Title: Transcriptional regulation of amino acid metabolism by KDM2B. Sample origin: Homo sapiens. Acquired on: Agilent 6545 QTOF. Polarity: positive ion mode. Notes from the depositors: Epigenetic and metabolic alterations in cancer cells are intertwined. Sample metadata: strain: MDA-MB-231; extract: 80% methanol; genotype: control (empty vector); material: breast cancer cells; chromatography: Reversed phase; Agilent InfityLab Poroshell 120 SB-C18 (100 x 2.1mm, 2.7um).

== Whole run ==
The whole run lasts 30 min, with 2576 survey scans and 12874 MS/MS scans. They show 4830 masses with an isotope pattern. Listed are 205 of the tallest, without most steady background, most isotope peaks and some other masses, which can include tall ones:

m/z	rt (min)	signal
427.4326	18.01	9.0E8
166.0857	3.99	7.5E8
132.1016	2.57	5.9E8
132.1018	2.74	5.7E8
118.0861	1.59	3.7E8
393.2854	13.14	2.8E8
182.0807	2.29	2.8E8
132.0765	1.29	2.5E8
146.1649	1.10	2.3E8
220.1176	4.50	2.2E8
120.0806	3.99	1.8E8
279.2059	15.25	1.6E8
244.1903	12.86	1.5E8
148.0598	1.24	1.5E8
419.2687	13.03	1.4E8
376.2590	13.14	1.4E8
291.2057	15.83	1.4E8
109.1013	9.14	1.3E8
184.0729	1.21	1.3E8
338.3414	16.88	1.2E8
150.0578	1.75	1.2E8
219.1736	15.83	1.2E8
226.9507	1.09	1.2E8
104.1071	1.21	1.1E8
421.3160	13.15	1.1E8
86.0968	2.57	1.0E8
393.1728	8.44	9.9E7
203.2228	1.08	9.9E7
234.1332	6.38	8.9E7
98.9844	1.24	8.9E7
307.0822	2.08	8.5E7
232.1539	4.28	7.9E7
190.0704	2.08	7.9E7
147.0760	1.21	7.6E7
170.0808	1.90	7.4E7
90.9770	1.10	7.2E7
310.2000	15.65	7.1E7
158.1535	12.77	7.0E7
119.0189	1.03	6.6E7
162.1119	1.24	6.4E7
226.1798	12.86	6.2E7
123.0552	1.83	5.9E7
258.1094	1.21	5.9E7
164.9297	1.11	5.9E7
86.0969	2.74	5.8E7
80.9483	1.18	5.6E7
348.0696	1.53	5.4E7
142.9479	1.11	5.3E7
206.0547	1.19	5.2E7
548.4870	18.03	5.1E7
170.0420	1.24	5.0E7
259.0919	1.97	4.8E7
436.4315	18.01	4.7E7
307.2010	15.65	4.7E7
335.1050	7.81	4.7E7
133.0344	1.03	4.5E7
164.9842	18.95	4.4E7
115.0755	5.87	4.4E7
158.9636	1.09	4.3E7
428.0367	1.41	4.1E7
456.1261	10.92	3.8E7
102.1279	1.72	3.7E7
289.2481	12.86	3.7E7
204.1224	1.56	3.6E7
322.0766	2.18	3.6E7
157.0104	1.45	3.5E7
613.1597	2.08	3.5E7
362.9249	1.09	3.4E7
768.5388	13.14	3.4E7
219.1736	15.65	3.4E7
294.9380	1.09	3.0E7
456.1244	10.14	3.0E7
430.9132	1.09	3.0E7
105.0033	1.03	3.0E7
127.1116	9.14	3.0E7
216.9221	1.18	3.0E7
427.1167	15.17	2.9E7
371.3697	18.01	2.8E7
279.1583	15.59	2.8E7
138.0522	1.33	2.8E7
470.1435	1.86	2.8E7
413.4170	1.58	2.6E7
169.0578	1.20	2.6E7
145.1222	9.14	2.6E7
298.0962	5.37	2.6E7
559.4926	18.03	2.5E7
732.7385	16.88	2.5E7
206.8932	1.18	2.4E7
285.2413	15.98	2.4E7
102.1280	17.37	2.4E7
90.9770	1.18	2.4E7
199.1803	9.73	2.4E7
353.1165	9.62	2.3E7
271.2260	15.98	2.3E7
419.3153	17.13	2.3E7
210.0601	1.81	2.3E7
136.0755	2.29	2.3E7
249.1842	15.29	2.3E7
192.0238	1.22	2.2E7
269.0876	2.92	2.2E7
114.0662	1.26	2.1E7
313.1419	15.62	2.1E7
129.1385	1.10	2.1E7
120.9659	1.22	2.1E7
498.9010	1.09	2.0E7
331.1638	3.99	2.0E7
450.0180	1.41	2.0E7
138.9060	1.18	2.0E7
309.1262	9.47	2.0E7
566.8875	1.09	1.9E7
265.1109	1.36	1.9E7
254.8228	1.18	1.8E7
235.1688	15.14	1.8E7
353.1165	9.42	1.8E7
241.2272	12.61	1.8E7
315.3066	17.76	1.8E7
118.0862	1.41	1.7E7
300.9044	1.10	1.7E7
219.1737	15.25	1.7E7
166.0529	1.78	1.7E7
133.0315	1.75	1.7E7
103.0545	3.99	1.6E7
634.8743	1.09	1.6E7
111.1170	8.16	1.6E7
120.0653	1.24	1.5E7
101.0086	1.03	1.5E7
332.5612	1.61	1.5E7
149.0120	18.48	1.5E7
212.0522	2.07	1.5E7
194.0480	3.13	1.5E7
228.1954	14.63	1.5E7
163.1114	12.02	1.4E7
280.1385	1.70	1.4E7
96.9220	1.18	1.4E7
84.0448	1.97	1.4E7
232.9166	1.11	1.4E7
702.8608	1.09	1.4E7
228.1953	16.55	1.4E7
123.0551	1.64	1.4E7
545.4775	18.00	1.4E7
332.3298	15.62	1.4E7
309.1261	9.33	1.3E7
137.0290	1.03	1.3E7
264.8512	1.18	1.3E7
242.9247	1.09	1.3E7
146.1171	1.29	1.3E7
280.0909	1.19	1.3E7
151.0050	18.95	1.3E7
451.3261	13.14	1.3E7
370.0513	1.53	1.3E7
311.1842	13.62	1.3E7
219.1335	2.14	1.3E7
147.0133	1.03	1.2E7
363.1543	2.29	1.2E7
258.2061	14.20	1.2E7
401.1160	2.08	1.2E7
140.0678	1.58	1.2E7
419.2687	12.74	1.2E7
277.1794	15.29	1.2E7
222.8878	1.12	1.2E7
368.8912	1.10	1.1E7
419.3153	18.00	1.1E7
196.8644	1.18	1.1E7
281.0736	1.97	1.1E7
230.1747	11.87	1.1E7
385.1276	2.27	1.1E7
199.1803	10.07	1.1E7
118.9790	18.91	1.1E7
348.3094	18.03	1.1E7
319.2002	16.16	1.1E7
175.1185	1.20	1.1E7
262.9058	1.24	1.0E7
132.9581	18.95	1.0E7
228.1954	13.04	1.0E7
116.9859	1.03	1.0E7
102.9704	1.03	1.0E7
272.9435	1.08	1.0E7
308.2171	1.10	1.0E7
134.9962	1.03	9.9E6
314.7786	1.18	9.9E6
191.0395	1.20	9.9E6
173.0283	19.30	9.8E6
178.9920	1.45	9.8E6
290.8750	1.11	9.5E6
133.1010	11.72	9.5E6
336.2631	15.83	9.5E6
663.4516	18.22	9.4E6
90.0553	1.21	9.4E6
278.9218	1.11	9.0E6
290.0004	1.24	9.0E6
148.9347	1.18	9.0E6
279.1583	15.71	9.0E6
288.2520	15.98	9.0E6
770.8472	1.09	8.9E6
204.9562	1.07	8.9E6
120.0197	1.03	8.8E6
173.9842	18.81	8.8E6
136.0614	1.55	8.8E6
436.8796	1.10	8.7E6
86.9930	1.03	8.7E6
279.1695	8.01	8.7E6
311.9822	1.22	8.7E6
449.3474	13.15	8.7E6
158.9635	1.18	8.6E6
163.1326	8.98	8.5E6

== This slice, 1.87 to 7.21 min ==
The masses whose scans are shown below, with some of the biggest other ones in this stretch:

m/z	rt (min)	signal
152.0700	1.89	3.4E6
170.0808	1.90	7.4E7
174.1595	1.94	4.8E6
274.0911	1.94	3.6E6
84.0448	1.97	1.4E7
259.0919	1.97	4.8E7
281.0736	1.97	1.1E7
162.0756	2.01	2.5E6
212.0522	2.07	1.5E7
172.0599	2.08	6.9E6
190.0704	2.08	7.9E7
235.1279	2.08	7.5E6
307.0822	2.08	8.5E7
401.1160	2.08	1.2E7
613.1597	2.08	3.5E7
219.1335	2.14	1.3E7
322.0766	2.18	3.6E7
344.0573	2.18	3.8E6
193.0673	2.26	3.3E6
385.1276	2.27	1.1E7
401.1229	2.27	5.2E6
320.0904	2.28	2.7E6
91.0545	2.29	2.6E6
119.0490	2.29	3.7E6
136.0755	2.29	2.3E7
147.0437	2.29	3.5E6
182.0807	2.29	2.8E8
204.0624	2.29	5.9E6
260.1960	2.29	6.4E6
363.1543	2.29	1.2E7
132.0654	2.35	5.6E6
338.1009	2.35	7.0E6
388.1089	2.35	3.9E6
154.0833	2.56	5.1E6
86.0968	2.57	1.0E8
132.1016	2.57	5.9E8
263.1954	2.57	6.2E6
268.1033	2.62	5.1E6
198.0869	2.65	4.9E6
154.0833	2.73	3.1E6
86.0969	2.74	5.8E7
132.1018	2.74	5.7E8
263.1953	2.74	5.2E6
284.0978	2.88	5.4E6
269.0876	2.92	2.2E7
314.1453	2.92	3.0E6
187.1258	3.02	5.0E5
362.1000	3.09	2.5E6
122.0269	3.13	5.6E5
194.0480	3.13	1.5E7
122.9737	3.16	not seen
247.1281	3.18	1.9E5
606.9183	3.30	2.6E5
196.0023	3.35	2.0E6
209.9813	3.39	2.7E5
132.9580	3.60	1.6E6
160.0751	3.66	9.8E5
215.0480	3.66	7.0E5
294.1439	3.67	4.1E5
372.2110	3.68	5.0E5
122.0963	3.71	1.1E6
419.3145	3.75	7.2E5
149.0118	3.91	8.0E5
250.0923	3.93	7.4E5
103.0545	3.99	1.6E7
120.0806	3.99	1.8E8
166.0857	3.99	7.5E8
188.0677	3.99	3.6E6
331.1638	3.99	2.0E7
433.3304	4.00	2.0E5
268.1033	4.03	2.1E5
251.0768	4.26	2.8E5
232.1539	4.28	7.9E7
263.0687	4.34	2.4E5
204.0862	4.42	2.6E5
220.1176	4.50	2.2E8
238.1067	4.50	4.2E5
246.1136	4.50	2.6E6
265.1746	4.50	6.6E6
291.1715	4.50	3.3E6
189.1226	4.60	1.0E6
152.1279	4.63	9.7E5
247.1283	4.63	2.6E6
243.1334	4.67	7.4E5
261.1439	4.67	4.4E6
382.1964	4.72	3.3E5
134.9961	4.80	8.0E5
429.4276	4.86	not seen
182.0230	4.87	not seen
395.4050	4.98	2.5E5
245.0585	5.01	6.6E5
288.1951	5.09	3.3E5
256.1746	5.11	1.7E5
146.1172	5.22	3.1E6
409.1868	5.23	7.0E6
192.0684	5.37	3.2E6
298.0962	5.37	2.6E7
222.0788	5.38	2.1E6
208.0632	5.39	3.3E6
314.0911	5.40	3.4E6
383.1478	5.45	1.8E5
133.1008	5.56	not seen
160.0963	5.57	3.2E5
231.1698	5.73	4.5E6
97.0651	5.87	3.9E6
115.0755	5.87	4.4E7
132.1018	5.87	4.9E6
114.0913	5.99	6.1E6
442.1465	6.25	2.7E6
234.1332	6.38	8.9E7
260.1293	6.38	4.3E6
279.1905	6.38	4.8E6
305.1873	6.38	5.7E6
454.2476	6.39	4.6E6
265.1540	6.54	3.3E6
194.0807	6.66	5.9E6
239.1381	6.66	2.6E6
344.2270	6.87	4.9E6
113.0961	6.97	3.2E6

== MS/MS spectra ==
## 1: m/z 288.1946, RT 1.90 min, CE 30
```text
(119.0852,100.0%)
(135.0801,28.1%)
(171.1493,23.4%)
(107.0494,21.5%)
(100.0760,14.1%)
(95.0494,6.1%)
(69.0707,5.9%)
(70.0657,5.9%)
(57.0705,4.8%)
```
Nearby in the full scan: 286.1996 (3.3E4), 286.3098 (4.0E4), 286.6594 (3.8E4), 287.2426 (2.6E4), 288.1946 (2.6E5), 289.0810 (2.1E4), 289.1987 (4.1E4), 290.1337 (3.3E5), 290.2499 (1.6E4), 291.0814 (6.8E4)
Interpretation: Ion C18H26NO2+, likely [M+NH4]+ of C18H22O2; structure open. (p = 0.99). Class: Benzene and substituted derivatives.
Peak assignments: m/z 57.0705 C4H9+; m/z 69.0707 C5H9+; m/z 95.0494 C6H7O+; m/z 107.0494 C7H7O+; m/z 119.0852 C9H11+; m/z 135.0801 C9H11O+

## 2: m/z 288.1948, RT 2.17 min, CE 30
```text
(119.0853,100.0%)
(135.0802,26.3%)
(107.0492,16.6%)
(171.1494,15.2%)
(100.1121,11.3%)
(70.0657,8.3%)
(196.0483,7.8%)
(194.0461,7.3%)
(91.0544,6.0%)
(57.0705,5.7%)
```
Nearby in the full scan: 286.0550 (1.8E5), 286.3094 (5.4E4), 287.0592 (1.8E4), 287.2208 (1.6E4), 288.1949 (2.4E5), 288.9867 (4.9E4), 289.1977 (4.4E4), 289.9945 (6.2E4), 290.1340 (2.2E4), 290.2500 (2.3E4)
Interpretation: Ion C18H26NO2+, likely [M+NH4]+ of C18H22O2; structure open. (p = 0.95). Class: Benzene and substituted derivatives.
Peak assignments: m/z 57.0705 C4H9+; m/z 91.0544 C7H7+; m/z 107.0492 C7H7O+; m/z 119.0853 C9H11+; m/z 135.0802 C9H11O+

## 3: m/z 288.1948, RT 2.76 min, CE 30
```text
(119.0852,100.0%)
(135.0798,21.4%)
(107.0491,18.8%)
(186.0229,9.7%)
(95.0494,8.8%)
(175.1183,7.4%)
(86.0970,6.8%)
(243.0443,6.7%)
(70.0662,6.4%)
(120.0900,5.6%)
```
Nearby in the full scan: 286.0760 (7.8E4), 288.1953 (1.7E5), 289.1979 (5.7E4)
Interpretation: Ion C18H26NO2+, likely [M+NH4]+ of C18H22O2; structure open. A better scan would help confirm this. (p = 0.81).
Peak assignments: m/z 95.0494 C6H7O+; m/z 107.0491 C7H7O+; m/z 119.0852 C9H11+
Candidates for C18H22O2 [M+NH4]+, with the chance of each: 1-[4-(2-phenylpropan-2-yl)phenoxy]propan-2-ol, CC(O)COc1ccc(C(C)(C)c2ccccc2)cc1 15%; not listed 85%

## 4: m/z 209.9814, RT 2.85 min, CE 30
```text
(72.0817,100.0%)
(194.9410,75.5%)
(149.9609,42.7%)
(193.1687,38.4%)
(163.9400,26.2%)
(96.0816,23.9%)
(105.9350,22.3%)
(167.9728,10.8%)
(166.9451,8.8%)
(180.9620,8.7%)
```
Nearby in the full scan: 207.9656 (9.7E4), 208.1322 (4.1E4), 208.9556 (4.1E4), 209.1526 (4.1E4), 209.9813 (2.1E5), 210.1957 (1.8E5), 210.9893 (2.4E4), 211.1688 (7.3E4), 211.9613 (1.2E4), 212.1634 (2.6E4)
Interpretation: Probably not a sample metabolite as such: iron adduct ion, FeC4H10O6+. (p = 0.64)

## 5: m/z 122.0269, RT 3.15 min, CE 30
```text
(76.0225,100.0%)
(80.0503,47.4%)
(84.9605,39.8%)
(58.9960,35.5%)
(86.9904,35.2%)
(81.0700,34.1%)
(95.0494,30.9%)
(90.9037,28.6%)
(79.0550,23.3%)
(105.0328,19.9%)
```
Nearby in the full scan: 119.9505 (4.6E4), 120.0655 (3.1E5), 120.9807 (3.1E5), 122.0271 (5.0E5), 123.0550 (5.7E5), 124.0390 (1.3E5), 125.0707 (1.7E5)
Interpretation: Tentatively Cysteine, NC(CS)C(=O)O (C3H7NO2S, [M+H]+).

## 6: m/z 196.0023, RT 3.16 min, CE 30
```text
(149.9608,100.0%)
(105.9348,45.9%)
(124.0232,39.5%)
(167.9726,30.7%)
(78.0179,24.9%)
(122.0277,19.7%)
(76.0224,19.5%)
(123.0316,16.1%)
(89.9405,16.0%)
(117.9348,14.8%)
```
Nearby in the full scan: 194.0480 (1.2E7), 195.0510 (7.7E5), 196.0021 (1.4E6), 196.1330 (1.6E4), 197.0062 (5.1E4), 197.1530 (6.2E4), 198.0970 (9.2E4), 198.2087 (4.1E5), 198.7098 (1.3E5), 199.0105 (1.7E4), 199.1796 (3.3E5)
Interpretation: Reads as inorganic or metal-containing ion. (p = 0.80)

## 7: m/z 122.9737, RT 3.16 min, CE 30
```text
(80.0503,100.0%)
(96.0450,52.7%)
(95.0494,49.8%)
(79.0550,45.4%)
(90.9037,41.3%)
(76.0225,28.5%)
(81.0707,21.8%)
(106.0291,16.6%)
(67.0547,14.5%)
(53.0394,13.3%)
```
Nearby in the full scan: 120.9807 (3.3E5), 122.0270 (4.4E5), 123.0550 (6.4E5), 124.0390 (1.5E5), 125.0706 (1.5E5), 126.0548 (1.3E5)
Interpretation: No confident match or formula.

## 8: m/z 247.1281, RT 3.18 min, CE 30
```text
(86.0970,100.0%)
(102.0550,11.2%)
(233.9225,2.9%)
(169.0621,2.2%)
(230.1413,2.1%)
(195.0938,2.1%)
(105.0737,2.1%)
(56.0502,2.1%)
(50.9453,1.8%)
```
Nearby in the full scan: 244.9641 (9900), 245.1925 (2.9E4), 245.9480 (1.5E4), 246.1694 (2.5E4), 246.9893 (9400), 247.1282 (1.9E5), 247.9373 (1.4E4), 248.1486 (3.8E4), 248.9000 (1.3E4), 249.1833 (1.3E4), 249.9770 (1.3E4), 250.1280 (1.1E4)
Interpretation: Best ion formula, uncertain: C10H19N2O5+. (p = 0.74). Class: Carboxylic acids and derivatives.
Peak assignments: m/z 86.0970 C5H12N+; m/z 102.0550 C4H8NO2+
Candidates, with the chance of each: Ile-Asp, CCC(C)C(N)C(=O)NC(CC(=O)O)C(=O)O as [M+H]+ 9%; Leu-Asp, CC(C)CC(N)C(=O)NC(CC(=O)O)C(=O)O as [M+H]+ 8%; CC(C)C1C(=O)OCC(=O)OCC(=O)N1C as [M+NH4]+ (in silico) 5%; not listed 78%

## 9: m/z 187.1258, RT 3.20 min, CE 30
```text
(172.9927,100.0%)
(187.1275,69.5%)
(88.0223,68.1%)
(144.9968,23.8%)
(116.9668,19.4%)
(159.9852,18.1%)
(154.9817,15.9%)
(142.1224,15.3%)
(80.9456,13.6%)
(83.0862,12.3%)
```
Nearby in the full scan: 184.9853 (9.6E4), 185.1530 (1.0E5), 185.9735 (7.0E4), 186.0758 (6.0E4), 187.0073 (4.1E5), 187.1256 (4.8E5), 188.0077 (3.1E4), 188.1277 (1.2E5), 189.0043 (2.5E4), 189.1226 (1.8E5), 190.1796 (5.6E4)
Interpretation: Ion C9H19N2S+, likely [M+H]+ of C9H18N2S; structure open. Some main peaks are unassigned, so the spectrum may be mixed.

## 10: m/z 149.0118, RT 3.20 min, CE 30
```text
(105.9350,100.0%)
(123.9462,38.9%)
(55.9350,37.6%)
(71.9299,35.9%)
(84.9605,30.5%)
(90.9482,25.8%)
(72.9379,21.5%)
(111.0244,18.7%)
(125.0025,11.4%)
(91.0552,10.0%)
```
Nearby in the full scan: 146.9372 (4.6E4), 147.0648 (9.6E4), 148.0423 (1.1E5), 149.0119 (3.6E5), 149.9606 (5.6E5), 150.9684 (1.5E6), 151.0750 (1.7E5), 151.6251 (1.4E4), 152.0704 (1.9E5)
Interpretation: Reads as inorganic or metal-containing ion. (p = 0.80)

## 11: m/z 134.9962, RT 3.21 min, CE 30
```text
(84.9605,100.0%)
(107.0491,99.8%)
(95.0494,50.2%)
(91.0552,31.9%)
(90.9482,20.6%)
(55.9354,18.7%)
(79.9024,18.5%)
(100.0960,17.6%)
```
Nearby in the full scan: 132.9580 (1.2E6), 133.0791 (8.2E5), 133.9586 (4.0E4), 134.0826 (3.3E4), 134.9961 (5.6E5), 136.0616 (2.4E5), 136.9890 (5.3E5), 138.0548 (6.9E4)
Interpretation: No annotation.

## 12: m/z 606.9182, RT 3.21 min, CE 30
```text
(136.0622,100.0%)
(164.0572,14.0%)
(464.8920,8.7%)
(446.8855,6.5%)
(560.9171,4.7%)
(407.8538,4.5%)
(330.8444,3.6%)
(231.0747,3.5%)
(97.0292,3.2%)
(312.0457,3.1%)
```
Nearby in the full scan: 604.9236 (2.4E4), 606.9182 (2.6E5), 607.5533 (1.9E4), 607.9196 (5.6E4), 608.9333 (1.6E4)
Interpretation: Low-mass fragments fit 164.0572 C6H6N5O+, 136.0622 C5H6N5+. Commonly read as 136.0622 (protonated adenine), though other structures fit.

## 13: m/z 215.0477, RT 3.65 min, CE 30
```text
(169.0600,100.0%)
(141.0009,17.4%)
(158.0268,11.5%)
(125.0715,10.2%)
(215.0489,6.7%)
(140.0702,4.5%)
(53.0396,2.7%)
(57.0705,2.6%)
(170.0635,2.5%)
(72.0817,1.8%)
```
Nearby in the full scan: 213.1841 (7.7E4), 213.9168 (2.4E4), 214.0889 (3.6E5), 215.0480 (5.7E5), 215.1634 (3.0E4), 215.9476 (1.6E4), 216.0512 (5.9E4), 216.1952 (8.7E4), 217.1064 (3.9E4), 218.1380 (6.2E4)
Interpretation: Best ion formula, uncertain: C8H11N2O3S+. Another ion of the same compound would help confirm this.

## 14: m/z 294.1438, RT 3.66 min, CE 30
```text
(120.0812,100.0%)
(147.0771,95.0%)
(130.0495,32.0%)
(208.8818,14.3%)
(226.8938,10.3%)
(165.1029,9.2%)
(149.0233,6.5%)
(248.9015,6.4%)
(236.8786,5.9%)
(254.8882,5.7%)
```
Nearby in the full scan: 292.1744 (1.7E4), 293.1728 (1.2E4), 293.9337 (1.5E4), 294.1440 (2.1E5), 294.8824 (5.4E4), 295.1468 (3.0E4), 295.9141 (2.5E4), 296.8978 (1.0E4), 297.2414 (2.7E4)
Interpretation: [M+H]+ of C14H19N3O4; probably Phe-Gln, NC(=O)CCC(NC(=O)C(N)Cc1ccccc1)C(=O)O or a near isomer. (p = 0.77). Class: Carboxylic acids and derivatives.
Peak assignments: m/z 120.0812 C8H10N+; m/z 130.0495 C5H8NO3+; m/z 147.0771 C5H11N2O3+; m/z 149.0233 C8H5O3+; m/z 165.1029 C9H13N2O+

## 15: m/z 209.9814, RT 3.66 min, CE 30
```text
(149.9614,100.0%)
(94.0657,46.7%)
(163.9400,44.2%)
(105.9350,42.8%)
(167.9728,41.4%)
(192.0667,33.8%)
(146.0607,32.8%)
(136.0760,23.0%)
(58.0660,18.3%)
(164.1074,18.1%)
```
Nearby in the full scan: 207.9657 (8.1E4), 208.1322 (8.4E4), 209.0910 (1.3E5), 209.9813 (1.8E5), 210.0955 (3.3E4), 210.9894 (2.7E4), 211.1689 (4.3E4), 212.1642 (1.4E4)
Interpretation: Probably not a sample metabolite as such: iron adduct ion, FeC5H9NO3Na+. (p = 0.90)

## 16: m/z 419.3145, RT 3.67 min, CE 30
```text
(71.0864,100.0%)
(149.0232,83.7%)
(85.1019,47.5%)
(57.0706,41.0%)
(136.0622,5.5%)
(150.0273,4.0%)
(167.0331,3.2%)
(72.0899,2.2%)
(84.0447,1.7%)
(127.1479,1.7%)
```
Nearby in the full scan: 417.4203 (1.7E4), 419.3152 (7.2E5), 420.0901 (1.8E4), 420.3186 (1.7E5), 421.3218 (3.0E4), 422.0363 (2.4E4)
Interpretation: Low-mass fragments fit 136.0622 C5H6N5+, 85.1019 C6H13+, 57.0706 C4H9+.

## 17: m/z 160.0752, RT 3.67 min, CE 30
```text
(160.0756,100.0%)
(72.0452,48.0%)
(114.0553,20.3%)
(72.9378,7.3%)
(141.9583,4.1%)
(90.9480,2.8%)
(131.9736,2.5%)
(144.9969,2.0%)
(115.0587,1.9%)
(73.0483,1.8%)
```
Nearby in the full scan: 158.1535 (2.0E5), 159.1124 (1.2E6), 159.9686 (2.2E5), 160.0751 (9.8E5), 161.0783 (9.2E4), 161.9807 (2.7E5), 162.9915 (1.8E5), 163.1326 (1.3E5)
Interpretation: Best ion formula, uncertain: C10H10NO+. (p = 0.51).
Peak assignments: m/z 72.0452 C3H6NO+ (loss of C7H4); m/z 160.0756 C10H10NO+ (precursor)

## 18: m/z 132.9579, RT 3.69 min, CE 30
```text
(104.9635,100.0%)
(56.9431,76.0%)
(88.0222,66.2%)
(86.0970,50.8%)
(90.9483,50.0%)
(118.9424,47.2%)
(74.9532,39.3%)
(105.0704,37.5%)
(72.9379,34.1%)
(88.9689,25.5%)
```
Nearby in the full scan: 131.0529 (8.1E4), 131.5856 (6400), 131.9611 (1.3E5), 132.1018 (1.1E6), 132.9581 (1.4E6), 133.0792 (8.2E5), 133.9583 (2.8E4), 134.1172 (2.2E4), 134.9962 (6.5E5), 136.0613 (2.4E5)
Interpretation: Reads as inorganic or metal-containing ion. (p = 0.80)

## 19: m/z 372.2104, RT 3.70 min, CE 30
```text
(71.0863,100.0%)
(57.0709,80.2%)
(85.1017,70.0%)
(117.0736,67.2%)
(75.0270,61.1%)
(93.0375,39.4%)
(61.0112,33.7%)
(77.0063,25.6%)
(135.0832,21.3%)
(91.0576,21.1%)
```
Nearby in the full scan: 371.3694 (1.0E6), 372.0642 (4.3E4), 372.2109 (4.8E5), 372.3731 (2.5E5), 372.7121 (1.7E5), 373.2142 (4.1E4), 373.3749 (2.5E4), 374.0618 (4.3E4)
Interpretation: Low-mass fragments fit 85.1017 C6H13+, 71.0863 C5H11+.

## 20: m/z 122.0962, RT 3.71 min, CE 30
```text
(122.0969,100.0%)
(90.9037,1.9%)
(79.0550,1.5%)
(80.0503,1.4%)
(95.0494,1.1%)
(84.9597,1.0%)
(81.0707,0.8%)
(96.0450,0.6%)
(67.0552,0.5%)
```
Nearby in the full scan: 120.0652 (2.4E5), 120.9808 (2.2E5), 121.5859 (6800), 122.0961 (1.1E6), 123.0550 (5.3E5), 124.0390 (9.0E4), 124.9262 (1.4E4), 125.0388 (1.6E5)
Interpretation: Ion formula C8H12N+; adduct and structure open.

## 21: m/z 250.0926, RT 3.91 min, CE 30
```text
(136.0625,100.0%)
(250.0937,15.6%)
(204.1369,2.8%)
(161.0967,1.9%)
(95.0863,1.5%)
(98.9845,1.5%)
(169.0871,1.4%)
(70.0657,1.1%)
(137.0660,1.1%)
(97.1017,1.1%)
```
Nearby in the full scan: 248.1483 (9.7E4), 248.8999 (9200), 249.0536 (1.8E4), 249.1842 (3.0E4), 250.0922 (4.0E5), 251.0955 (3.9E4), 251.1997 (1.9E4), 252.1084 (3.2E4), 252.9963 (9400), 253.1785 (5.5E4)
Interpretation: Ion formula C10H12N5O3+; adduct and structure open. (p = 1.00).
Peak assignments: m/z 136.0625 C5H6N5+; m/z 250.0937 C10H12N5O3+ (precursor)

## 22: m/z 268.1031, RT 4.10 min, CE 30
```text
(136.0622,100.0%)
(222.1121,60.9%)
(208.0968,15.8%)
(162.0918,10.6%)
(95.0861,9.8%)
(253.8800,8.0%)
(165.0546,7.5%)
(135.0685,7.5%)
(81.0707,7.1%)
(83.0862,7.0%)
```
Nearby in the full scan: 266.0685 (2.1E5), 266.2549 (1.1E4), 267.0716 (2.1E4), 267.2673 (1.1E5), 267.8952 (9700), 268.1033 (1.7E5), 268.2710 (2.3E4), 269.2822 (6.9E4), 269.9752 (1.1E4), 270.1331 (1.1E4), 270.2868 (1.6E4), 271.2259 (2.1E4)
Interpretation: Best ion formula, uncertain: C10H14N5O4+. (p = 0.86).
Peak assignments: m/z 81.0707 C6H9+; m/z 83.0862 C6H11+; m/z 95.0861 C7H11+; m/z 136.0622 C5H6N5+; m/z 208.0968 C9H12N4O2+•
Candidates for C10H13N5O4 [M+H]+, with the chance of each: Adenosine, Nc1ncnc2c1ncn2C1OC(CO)C(O)C1O 10%; 2-(hydroxymethyl)-5-(2-imino-1H-purin-9-yl)oxolane-3,4-diol, N=c1nc2c(c[nH]1)ncn2C1OC(CO)C(O)C1O 7%; not listed 83%

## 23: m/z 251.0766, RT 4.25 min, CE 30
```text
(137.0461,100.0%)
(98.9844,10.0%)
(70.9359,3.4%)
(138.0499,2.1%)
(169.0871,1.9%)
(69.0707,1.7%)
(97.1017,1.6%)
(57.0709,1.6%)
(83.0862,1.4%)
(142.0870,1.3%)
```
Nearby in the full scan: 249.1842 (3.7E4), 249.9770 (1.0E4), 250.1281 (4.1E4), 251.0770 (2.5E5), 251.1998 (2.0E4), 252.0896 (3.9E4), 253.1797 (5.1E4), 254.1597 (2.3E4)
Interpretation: Best ion formula, uncertain: C10H11N4O4+. (p = 0.58).
Peak assignments: m/z 137.0461 C5H5N4O+
Candidates, with the chance of each: Inosine, O=c1nc[nH]c2c1ncn2C1OC(CO)C(O)C1O as [M+H-H2O]+ 9%; 3-hydroxy-5-(6-oxo-1H-purin-9-yl)oxolane-2-carbaldehyde, O=CC1OC(n2cnc3c(O)ncnc32)CC1O as [M+H]+ (in silico) 5%; O=c1[nH]cnc2c1ncn2C1OC(CO)=CC1O as [M+H]+ 4%; not listed 82%

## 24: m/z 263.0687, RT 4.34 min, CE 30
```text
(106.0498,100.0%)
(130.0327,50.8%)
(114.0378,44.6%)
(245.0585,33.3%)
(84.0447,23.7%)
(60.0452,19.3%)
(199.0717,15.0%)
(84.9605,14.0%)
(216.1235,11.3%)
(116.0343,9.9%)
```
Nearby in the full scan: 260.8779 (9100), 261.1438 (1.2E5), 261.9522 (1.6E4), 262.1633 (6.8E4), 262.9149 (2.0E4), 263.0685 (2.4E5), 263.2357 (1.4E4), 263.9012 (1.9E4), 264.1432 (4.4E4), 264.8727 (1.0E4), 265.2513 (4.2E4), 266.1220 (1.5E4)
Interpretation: Ion C9H15N2O5S+, likely [M+H]+ of C9H14N2O5S; structure open. (p = 0.77). Class: Carboxylic acids and derivatives.
Peak assignments: m/z 60.0452 C2H6NO+; m/z 84.0447 C4H6NO+; m/z 106.0498 C3H8NO3+; m/z 114.0378 C5H8NS+; m/z 116.0343 C4H6NO3+; m/z 130.0327 C5H8NOS+; m/z 199.0717 C8H11N2O4+ (loss of CH4OS)

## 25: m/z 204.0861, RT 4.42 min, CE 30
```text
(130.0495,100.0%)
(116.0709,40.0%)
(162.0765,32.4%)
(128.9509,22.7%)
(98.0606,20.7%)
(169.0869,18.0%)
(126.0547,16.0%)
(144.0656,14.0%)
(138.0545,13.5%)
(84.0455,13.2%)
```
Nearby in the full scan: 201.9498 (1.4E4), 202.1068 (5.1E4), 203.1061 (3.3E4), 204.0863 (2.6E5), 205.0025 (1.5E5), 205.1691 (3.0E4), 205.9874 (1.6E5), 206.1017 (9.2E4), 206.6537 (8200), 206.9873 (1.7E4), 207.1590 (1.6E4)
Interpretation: Ion C8H14NO5+, likely [M+H]+ of C8H13NO5; structure open. (p = 0.95). Class: Carboxylic acids and derivatives.
Peak assignments: m/z 84.0455 C4H6NO+; m/z 98.0606 C5H8NO+; m/z 116.0709 C5H10NO2+ (loss of C3H4O3); m/z 126.0547 C6H8NO2+ (loss of C2H6O3); m/z 130.0495 C5H8NO3+ (loss of C3H6O2); m/z 138.0545 C7H8NO2+; m/z 144.0656 C6H10NO3+ (loss of C2H4O2); m/z 162.0765 C6H12NO4+ (loss of C2H2O)

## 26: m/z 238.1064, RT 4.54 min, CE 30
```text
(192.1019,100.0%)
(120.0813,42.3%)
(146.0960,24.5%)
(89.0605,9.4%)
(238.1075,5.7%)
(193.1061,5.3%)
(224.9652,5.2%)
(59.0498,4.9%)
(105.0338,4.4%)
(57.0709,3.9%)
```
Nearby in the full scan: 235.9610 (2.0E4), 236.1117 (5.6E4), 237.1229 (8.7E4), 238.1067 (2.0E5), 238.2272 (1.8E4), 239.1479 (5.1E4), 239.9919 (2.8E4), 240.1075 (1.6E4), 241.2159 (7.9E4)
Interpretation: Ion C12H16NO4+, likely [M+H]+ of C12H15NO4; structure open. (p = 0.94). Class: Carboxylic acids and derivatives.
Peak assignments: m/z 59.0498 C3H7O+; m/z 89.0605 C4H9O2+; m/z 105.0338 C7H5O+; m/z 120.0813 C8H10N+; m/z 146.0960 C10H12N+ (loss of C2H4O4); m/z 192.1019 C11H14NO2+ (loss of CH2O2); m/z 238.1075 C12H16NO4+ (precursor)
Candidates for C12H15NO4 [M+H]+, with the chance of each: N-lactoyl-phenylalanine, CC(O)C(=O)NC(Cc1ccccc1)C(=O)O 15%; 3-hydroxypropionyl phenylalanine, O=C(CCO)NC(Cc1ccccc1)C(=O)O 7%; not listed 78%

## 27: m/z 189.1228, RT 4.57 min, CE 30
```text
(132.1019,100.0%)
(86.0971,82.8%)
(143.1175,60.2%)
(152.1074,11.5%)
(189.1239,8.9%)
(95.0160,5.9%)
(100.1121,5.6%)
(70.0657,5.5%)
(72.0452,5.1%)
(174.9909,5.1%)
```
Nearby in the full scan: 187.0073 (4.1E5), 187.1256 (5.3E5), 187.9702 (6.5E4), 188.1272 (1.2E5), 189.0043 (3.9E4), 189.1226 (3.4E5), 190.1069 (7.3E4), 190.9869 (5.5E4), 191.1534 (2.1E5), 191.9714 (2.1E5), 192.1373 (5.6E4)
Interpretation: Ion C8H17N2O3+, likely [M+H]+ of C8H16N2O3; structure open. (p = 0.93). Class: Carboxylic acids and derivatives.
Peak assignments: m/z 70.0657 C4H8N+; m/z 72.0452 C3H6NO+; m/z 86.0971 C5H12N+; m/z 100.1121 C6H14N+ (loss of C2H3NO3); m/z 132.1019 C6H14NO2+ (loss of C2H3NO); m/z 143.1175 C7H15N2O+ (loss of CH2O2); m/z 189.1239 C8H17N2O3+ (precursor)
Candidates for C8H16N2O3 [M+H]+, with the chance of each: Gly-Ile, CCC(C)C(NC(=O)CN)C(=O)O 15%; Gly-Leu, CC(C)CC(NC(=O)CN)C(=O)O 12%; not listed 73%

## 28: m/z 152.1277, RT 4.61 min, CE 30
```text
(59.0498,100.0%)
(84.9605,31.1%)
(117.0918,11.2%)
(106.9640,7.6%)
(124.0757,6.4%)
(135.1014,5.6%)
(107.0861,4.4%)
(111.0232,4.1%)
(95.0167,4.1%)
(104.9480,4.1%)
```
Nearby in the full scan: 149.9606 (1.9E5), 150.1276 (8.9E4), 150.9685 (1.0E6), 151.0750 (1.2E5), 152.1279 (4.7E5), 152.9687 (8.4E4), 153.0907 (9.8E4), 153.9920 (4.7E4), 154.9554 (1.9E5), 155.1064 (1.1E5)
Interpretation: Ion C6H18NO3+, likely [M+NH4]+ of C6H14O3; structure open. (p = 0.99). Class: Organooxygen compounds.
Peak assignments: m/z 59.0498 C3H7O+; m/z 117.0918 C6H13O2+ (loss of H2O + NH3); m/z 135.1014 C6H15O3+ (loss of NH3)
Candidates for C6H14O3 [M+NH4]+, with the chance of each: poly(propylene glycol) macromolecule, CC(O)COC(C)CO 12%; 1,1'-oxydi-2-propanol, CC(O)COCC(C)O 12%; 3-(3-hydroxypropoxy)propan-1-ol, OCCCOCCCO 4%; not listed 72%

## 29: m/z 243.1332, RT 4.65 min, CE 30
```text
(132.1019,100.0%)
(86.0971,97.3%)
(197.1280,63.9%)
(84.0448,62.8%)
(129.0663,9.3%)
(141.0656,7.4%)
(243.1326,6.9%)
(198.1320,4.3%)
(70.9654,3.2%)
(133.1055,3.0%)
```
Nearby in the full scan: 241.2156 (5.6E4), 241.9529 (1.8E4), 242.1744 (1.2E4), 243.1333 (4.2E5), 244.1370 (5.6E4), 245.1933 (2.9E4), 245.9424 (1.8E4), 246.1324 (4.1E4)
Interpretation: Ion C11H19N2O4+, likely [M+H]+ of C11H18N2O4; structure open. (p = 0.90). Class: Carboxylic acids and derivatives.
Peak assignments: m/z 84.0448 C4H6NO+; m/z 86.0971 C5H12N+; m/z 129.0663 C5H9N2O2+; m/z 132.1019 C6H14NO2+; m/z 141.0656 C6H9N2O2+; m/z 243.1326 C11H19N2O4+ (precursor)
Candidates for C11H18N2O4 [M+H]+, with the chance of each: Pyroglutamylleucine, CC(C)CC(NC(=O)C1CCC(=O)N1)C(=O)O 13%; CC(C)CC1NC(=O)C(CCC(=O)O)NC1=O 3%; not listed 84%

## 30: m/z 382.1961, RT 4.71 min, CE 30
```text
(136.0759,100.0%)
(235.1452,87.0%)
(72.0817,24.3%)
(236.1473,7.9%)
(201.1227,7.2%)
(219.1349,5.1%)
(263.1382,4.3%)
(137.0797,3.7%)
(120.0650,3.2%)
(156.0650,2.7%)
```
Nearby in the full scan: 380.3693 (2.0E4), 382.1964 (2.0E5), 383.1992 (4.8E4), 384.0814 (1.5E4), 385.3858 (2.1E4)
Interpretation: Ion C18H28N3O6+, likely [M+H]+ of C18H27N3O6; structure open. (p = 1.00). Class: Polypeptides.
Peak assignments: m/z 72.0817 C4H10N+; m/z 136.0759 C8H10NO+; m/z 219.1349 C9H19N2O4+; m/z 235.1452 C13H19N2O2+
Candidates for C18H27N3O6 [M+H]+, with the chance of each: Tyr-Val-Thr, CC(C)C(NC(=O)C(N)Cc1ccc(O)cc1)C(=O)NC(C(=O)O)C(C)O 48%; not listed 52%

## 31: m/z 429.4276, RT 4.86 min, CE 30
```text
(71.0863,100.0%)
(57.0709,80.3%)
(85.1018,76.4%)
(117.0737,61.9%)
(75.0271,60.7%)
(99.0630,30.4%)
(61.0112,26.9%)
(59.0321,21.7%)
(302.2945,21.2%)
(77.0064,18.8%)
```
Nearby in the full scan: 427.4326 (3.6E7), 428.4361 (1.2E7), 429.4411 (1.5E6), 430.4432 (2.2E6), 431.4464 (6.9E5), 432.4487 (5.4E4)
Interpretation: Low-mass fragments fit 85.1018 C6H13+.

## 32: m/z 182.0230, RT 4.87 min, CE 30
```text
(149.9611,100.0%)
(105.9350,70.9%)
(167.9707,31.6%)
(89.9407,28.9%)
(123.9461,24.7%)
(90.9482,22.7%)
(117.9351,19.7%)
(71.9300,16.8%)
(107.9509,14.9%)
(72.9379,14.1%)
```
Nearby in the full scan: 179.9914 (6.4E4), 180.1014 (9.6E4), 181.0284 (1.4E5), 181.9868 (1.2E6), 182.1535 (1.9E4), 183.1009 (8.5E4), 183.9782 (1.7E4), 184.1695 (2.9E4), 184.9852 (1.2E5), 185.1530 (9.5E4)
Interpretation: Reads as inorganic or metal-containing ion. (p = 0.80)

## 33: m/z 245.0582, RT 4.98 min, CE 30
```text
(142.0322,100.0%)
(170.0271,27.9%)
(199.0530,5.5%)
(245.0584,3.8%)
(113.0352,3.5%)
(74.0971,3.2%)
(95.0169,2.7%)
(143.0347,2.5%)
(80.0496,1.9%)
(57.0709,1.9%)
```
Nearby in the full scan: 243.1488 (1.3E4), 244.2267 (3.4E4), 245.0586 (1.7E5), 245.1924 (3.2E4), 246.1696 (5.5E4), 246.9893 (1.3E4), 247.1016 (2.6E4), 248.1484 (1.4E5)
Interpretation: Ion C9H13N2O4S+, likely [M+H]+ of C9H12N2O4S; structure open. (p = 0.97). Class: Carboxylic acids and derivatives.
Peak assignments: m/z 142.0322 C6H8NOS+; m/z 170.0271 C7H8NO2S+ (loss of C2H5NO2); m/z 245.0584 C9H13N2O4S+ (precursor)
Candidates for C9H12N2O4S [M+H]+, with the chance of each: O=C(O)CNC(=O)C1CSC2CCC(=O)N21 (in silico) 13%; Cc1sc(=O)n(CC(=O)NCC(=O)O)c1C 6%; not listed 81%

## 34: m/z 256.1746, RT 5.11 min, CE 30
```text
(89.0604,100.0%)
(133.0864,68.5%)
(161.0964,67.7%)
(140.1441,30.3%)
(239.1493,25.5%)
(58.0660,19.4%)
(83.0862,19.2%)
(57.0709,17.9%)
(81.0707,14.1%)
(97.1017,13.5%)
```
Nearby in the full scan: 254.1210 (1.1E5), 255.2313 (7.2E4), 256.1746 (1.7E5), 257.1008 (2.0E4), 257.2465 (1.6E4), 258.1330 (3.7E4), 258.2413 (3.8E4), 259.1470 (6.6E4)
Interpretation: Ion formula C10H26NO6+; adduct and structure open. (p = 1.00). Class: Organooxygen compounds.
Peak assignments: m/z 57.0709 C4H9+; m/z 81.0707 C6H9+; m/z 83.0862 C6H11+; m/z 89.0604 C4H9O2+; m/z 97.1017 C7H13+; m/z 133.0864 C6H13O3+; m/z 239.1493 C10H23O6+ (loss of NH3)

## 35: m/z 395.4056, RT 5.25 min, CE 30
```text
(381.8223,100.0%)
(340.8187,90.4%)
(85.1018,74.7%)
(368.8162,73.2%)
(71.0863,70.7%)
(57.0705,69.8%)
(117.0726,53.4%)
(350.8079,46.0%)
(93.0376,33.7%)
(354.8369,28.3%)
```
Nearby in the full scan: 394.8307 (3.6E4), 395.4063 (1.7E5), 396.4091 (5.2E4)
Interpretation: Low-mass fragments fit 85.1018 C6H13+, 57.0705 C4H9+.

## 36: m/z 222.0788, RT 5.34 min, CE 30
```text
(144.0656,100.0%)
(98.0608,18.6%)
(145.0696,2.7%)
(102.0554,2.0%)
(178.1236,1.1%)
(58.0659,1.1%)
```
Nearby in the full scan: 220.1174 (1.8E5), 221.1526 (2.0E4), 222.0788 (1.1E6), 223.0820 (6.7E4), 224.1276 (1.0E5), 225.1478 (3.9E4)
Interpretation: Ion formula C8H16NO4S+; adduct and structure open. (p = 0.97). Class: Carboxylic acids and derivatives.
Peak assignments: m/z 98.0608 C5H8NO+; m/z 144.0656 C6H10NO3+ (loss of C2H6OS)

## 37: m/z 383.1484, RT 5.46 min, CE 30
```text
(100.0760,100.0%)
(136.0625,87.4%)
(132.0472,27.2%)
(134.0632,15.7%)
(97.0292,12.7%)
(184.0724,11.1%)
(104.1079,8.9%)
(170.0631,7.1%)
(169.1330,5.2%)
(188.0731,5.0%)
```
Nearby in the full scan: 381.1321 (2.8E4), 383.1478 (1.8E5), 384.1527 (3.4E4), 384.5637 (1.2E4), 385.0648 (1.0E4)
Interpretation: Ion C15H23N6O4S+, likely [M+H]+ of C15H22N6O4S; structure open. (p = 0.99). Class: 5'-deoxyribonucleosides.
Peak assignments: m/z 97.0292 C5H5O2+; m/z 100.0760 C5H10NO+; m/z 104.1079 C5H14NO+; m/z 134.0632 C5H12NOS+; m/z 136.0625 C5H6N5+
Candidates for C15H22N6O4S [M+H]+, with the chance of each: CC(=O)NCCCSCC1OC(n2cnc3c(N)ncnc32)C(O)C1O (in silico) 22%; not listed 78%

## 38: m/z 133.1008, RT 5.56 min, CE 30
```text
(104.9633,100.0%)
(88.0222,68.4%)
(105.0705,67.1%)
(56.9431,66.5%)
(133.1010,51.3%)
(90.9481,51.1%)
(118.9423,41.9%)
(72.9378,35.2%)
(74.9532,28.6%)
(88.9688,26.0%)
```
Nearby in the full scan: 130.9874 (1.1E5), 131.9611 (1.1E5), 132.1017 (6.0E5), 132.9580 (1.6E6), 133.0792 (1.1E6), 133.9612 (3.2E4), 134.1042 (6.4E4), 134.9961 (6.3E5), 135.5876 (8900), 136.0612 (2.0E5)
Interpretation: Ion formula C10H13+; adduct and structure open. Some main peaks are unassigned, so the spectrum may be mixed.

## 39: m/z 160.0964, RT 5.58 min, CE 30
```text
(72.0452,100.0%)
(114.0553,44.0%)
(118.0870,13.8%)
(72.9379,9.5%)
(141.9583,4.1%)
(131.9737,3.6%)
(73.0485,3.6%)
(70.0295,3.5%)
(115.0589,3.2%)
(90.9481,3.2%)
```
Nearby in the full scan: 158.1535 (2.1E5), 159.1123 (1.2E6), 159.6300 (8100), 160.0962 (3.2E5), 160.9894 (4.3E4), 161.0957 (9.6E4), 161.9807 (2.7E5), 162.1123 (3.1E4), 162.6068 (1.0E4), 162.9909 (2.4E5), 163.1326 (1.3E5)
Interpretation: Ion C7H14NO3+, likely [M+H]+ of C7H13NO3; structure open. (p = 0.96).
Peak assignments: m/z 72.0452 C3H6NO+ (loss of C4H8O2); m/z 114.0553 C5H8NO2+ (loss of C2H6O); m/z 118.0870 C5H12NO2+ (loss of C2H2O)

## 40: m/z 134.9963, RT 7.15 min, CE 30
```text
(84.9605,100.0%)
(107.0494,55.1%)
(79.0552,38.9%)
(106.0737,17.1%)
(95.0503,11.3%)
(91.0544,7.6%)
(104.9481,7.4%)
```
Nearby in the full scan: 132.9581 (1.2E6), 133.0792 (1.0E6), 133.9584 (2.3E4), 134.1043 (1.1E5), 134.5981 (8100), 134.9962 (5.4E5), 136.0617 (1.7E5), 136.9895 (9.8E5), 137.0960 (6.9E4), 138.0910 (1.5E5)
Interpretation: No annotation.

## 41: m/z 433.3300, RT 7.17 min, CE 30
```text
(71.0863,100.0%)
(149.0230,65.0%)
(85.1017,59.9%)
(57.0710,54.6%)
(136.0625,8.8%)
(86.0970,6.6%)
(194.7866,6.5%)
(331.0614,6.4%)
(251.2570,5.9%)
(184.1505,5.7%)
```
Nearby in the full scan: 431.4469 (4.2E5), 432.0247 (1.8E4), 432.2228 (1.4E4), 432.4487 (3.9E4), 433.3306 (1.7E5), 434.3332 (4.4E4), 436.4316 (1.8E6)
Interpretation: Tentatively CCCCCCCCCCOC(=O)c1ccccc1C(=O)OCCC(C)CC(C)(C)C or a related isomer (C27H44O4, [M+H]+). (p = 0.52). Class: Benzene and substituted derivatives. A better scan would help confirm this.
Peak assignments: m/z 57.0710 C4H9+; m/z 71.0863 C5H11+; m/z 85.1017 C6H13+; m/z 149.0230 C8H5O3+

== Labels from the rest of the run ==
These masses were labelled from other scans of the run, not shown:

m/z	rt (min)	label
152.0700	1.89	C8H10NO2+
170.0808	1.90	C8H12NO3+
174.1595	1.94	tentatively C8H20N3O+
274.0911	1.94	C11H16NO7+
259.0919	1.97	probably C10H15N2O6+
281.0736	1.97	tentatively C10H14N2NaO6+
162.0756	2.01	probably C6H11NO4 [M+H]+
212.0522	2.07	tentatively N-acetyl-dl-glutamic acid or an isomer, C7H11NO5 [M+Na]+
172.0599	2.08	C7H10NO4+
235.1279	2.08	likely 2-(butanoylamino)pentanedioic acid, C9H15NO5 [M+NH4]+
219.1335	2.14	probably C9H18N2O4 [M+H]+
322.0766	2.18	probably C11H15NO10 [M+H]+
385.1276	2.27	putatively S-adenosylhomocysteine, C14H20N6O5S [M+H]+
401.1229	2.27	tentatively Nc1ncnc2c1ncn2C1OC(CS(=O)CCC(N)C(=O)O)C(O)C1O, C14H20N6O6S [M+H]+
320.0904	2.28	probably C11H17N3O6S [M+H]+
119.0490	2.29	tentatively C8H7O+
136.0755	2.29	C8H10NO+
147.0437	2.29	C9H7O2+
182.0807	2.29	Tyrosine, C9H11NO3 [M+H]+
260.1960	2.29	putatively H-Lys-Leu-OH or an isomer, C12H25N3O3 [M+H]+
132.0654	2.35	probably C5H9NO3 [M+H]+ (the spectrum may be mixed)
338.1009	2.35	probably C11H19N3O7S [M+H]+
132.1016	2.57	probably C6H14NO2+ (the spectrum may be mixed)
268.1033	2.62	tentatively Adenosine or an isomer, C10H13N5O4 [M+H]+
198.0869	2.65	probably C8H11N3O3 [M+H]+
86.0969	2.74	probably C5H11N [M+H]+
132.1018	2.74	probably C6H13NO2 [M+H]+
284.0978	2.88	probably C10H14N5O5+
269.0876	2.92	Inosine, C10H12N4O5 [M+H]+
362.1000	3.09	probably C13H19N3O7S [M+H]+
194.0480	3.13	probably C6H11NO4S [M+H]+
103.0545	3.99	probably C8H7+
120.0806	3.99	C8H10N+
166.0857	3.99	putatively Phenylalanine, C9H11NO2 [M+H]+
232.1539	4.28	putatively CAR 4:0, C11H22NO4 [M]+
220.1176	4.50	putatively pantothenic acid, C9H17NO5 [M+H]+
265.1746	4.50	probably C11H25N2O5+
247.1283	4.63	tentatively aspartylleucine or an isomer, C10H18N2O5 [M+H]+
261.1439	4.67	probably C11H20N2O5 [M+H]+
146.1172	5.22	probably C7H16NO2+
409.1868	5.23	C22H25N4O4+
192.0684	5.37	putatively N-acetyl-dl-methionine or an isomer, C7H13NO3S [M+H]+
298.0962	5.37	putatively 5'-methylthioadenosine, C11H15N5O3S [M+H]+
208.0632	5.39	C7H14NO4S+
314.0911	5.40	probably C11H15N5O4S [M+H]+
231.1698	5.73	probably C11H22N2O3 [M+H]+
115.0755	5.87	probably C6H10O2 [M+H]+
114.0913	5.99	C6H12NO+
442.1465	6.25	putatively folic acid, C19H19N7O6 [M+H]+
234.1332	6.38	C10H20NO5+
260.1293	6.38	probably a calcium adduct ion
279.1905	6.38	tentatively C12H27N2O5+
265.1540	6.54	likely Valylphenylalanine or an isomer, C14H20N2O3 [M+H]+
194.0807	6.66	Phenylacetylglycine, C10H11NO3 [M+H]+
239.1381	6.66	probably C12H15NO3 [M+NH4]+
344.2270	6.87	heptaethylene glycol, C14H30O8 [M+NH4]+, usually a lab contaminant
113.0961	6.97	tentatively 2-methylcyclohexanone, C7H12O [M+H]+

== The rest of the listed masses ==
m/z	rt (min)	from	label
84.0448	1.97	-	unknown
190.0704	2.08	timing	probably [M+H]+ of the molecule that gives 212.0522 (tentatively N-acetyl-dl-glutamic acid or an isomer)
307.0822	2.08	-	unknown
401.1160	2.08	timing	probably [2M+Na]+ of the molecule that gives 212.0522 (tentatively N-acetyl-dl-glutamic acid or an isomer)
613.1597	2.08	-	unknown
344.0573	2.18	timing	probably [M+Na]+ of the molecule that gives 322.0766 (C11H15NO10)
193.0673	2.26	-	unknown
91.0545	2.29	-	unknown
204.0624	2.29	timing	probably [M+Na]+ of the molecule that gives 182.0807 (Tyrosine)
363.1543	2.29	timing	probably [2M+H]+ of the molecule that gives 182.0807 (Tyrosine)
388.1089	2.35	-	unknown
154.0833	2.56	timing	probably [M+Na]+ of the molecule that gives 132.1016 (C6H13NO2)
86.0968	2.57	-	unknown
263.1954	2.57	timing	probably [2M+H]+ of the molecule that gives 132.1016 (C6H13NO2)
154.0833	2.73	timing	probably [M+Na]+ of the molecule that gives 132.1018 (C6H13NO2)
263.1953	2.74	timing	probably [2M+H]+ of the molecule that gives 132.1018 (C6H13NO2)
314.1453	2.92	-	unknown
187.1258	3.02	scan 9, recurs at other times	probably C9H18N2S [M+H]+ (the spectrum may be mixed) (perhaps background, or a peak's tail)
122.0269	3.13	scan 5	tentatively Cysteine, C3H7NO2S [M+H]+
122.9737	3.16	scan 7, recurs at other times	unknown (perhaps background, or a peak's tail)
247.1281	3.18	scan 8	tentatively C10H19N2O5+
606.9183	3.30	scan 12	unknown
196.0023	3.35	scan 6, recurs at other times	probably an inorganic or metal-containing ion (perhaps background, or a peak's tail)
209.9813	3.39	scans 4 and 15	probably an iron adduct ion
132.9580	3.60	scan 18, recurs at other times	probably an inorganic or metal-containing ion (perhaps background, or a peak's tail)
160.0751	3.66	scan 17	tentatively C10H10NO+
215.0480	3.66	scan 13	tentatively C8H11N2O3S+
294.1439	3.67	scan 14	likely Phe-Gln or an isomer, C14H19N3O4 [M+H]+
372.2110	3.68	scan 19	unknown
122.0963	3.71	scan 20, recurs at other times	probably C8H12N+ (perhaps background, or a peak's tail)
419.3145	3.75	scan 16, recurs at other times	unknown (perhaps background, or a peak's tail)
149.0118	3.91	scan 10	probably an inorganic or metal-containing ion
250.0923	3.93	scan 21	C10H12N5O3+
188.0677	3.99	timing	probably [M+Na]+ of the molecule that gives 166.0857 (putatively Phenylalanine)
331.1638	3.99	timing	probably [2M+H]+ of the molecule that gives 166.0857 (putatively Phenylalanine)
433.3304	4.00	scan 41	tentatively CCCCCCCCCCOC(=O)c1ccccc1C(=O)OCCC(C)CC(C)(C)C or an isomer, C27H44O4 [M+H]+, usually a lab contaminant
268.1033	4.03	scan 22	tentatively C10H14N5O4+
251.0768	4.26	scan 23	tentatively C10H11N4O4+
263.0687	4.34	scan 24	probably C9H14N2O5S [M+H]+
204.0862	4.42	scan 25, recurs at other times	probably C8H13NO5 [M+H]+ (perhaps background, or a peak's tail)
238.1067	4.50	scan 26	probably C12H15NO4 [M+H]+
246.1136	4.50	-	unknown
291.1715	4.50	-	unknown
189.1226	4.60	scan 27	probably C8H16N2O3 [M+H]+
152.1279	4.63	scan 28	probably C6H14O3 [M+NH4]+
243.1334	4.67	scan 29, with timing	probably [M+H-H2O]+ of the molecule that gives 261.1439 (C11H20N2O5)
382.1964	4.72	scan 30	probably C18H27N3O6 [M+H]+
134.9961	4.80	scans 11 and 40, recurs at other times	unknown (perhaps background, or a peak's tail)
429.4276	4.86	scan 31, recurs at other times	unknown (perhaps background, or a peak's tail)
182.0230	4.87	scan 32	probably an inorganic or metal-containing ion (not in the survey scan, so doubtful)
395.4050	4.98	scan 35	unknown
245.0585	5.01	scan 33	probably C9H12N2O4S [M+H]+
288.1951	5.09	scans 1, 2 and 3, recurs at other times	probably C18H22O2 [M+NH4]+ (perhaps background, or a peak's tail)
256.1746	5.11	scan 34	C10H26NO6+
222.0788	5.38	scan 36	C8H16NO4S+
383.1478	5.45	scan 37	probably C15H22N6O4S [M+H]+
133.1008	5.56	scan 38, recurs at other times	probably C10H13+ (the spectrum may be mixed) (not in the survey scan, so doubtful) (perhaps background, or a peak's tail)
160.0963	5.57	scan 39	probably C7H13NO3 [M+H]+
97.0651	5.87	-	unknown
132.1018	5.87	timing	probably [M+NH4]+ of the molecule that gives 115.0755 (C6H10O2)
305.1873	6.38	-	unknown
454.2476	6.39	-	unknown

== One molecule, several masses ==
- At 2.07 min, 3 masses probably come from one molecule, tentatively N-acetyl-dl-glutamic acid or an isomer (C7H11NO5): 212.0522 [M+Na]+, 190.0704 [M+H]+ and 401.1160 [2M+Na]+.
- At 2.18 min, 2 masses probably come from one molecule, C11H15NO10: 322.0766 [M+H]+ and 344.0573 [M+Na]+.
- At 2.29 min, 3 masses probably come from one molecule, Tyrosine (C9H11NO3): 182.0807 [M+H]+, 204.0624 [M+Na]+ and 363.1543 [2M+H]+.
- At 2.57 min, 3 masses probably come from one molecule, C6H13NO2: 132.1016 [M+H]+, 154.0833 [M+Na]+ and 263.1954 [2M+H]+.
- At 2.74 min, 3 masses probably come from one molecule, C6H13NO2: 132.1018 [M+H]+, 154.0833 [M+Na]+ and 263.1953 [2M+H]+.
- At 3.99 min, 3 masses probably come from one molecule, putatively Phenylalanine (C9H11NO2): 166.0857 [M+H]+, 188.0677 [M+Na]+ and 331.1638 [2M+H]+.
- At 4.67 min, 2 masses probably come from one molecule, C11H20N2O5: 261.1439 [M+H]+ and 243.1334 [M+H-H2O]+.
- At 5.87 min, 2 masses probably come from one molecule, C6H10O2: 115.0755 [M+H]+ and 132.1018 [M+NH4]+.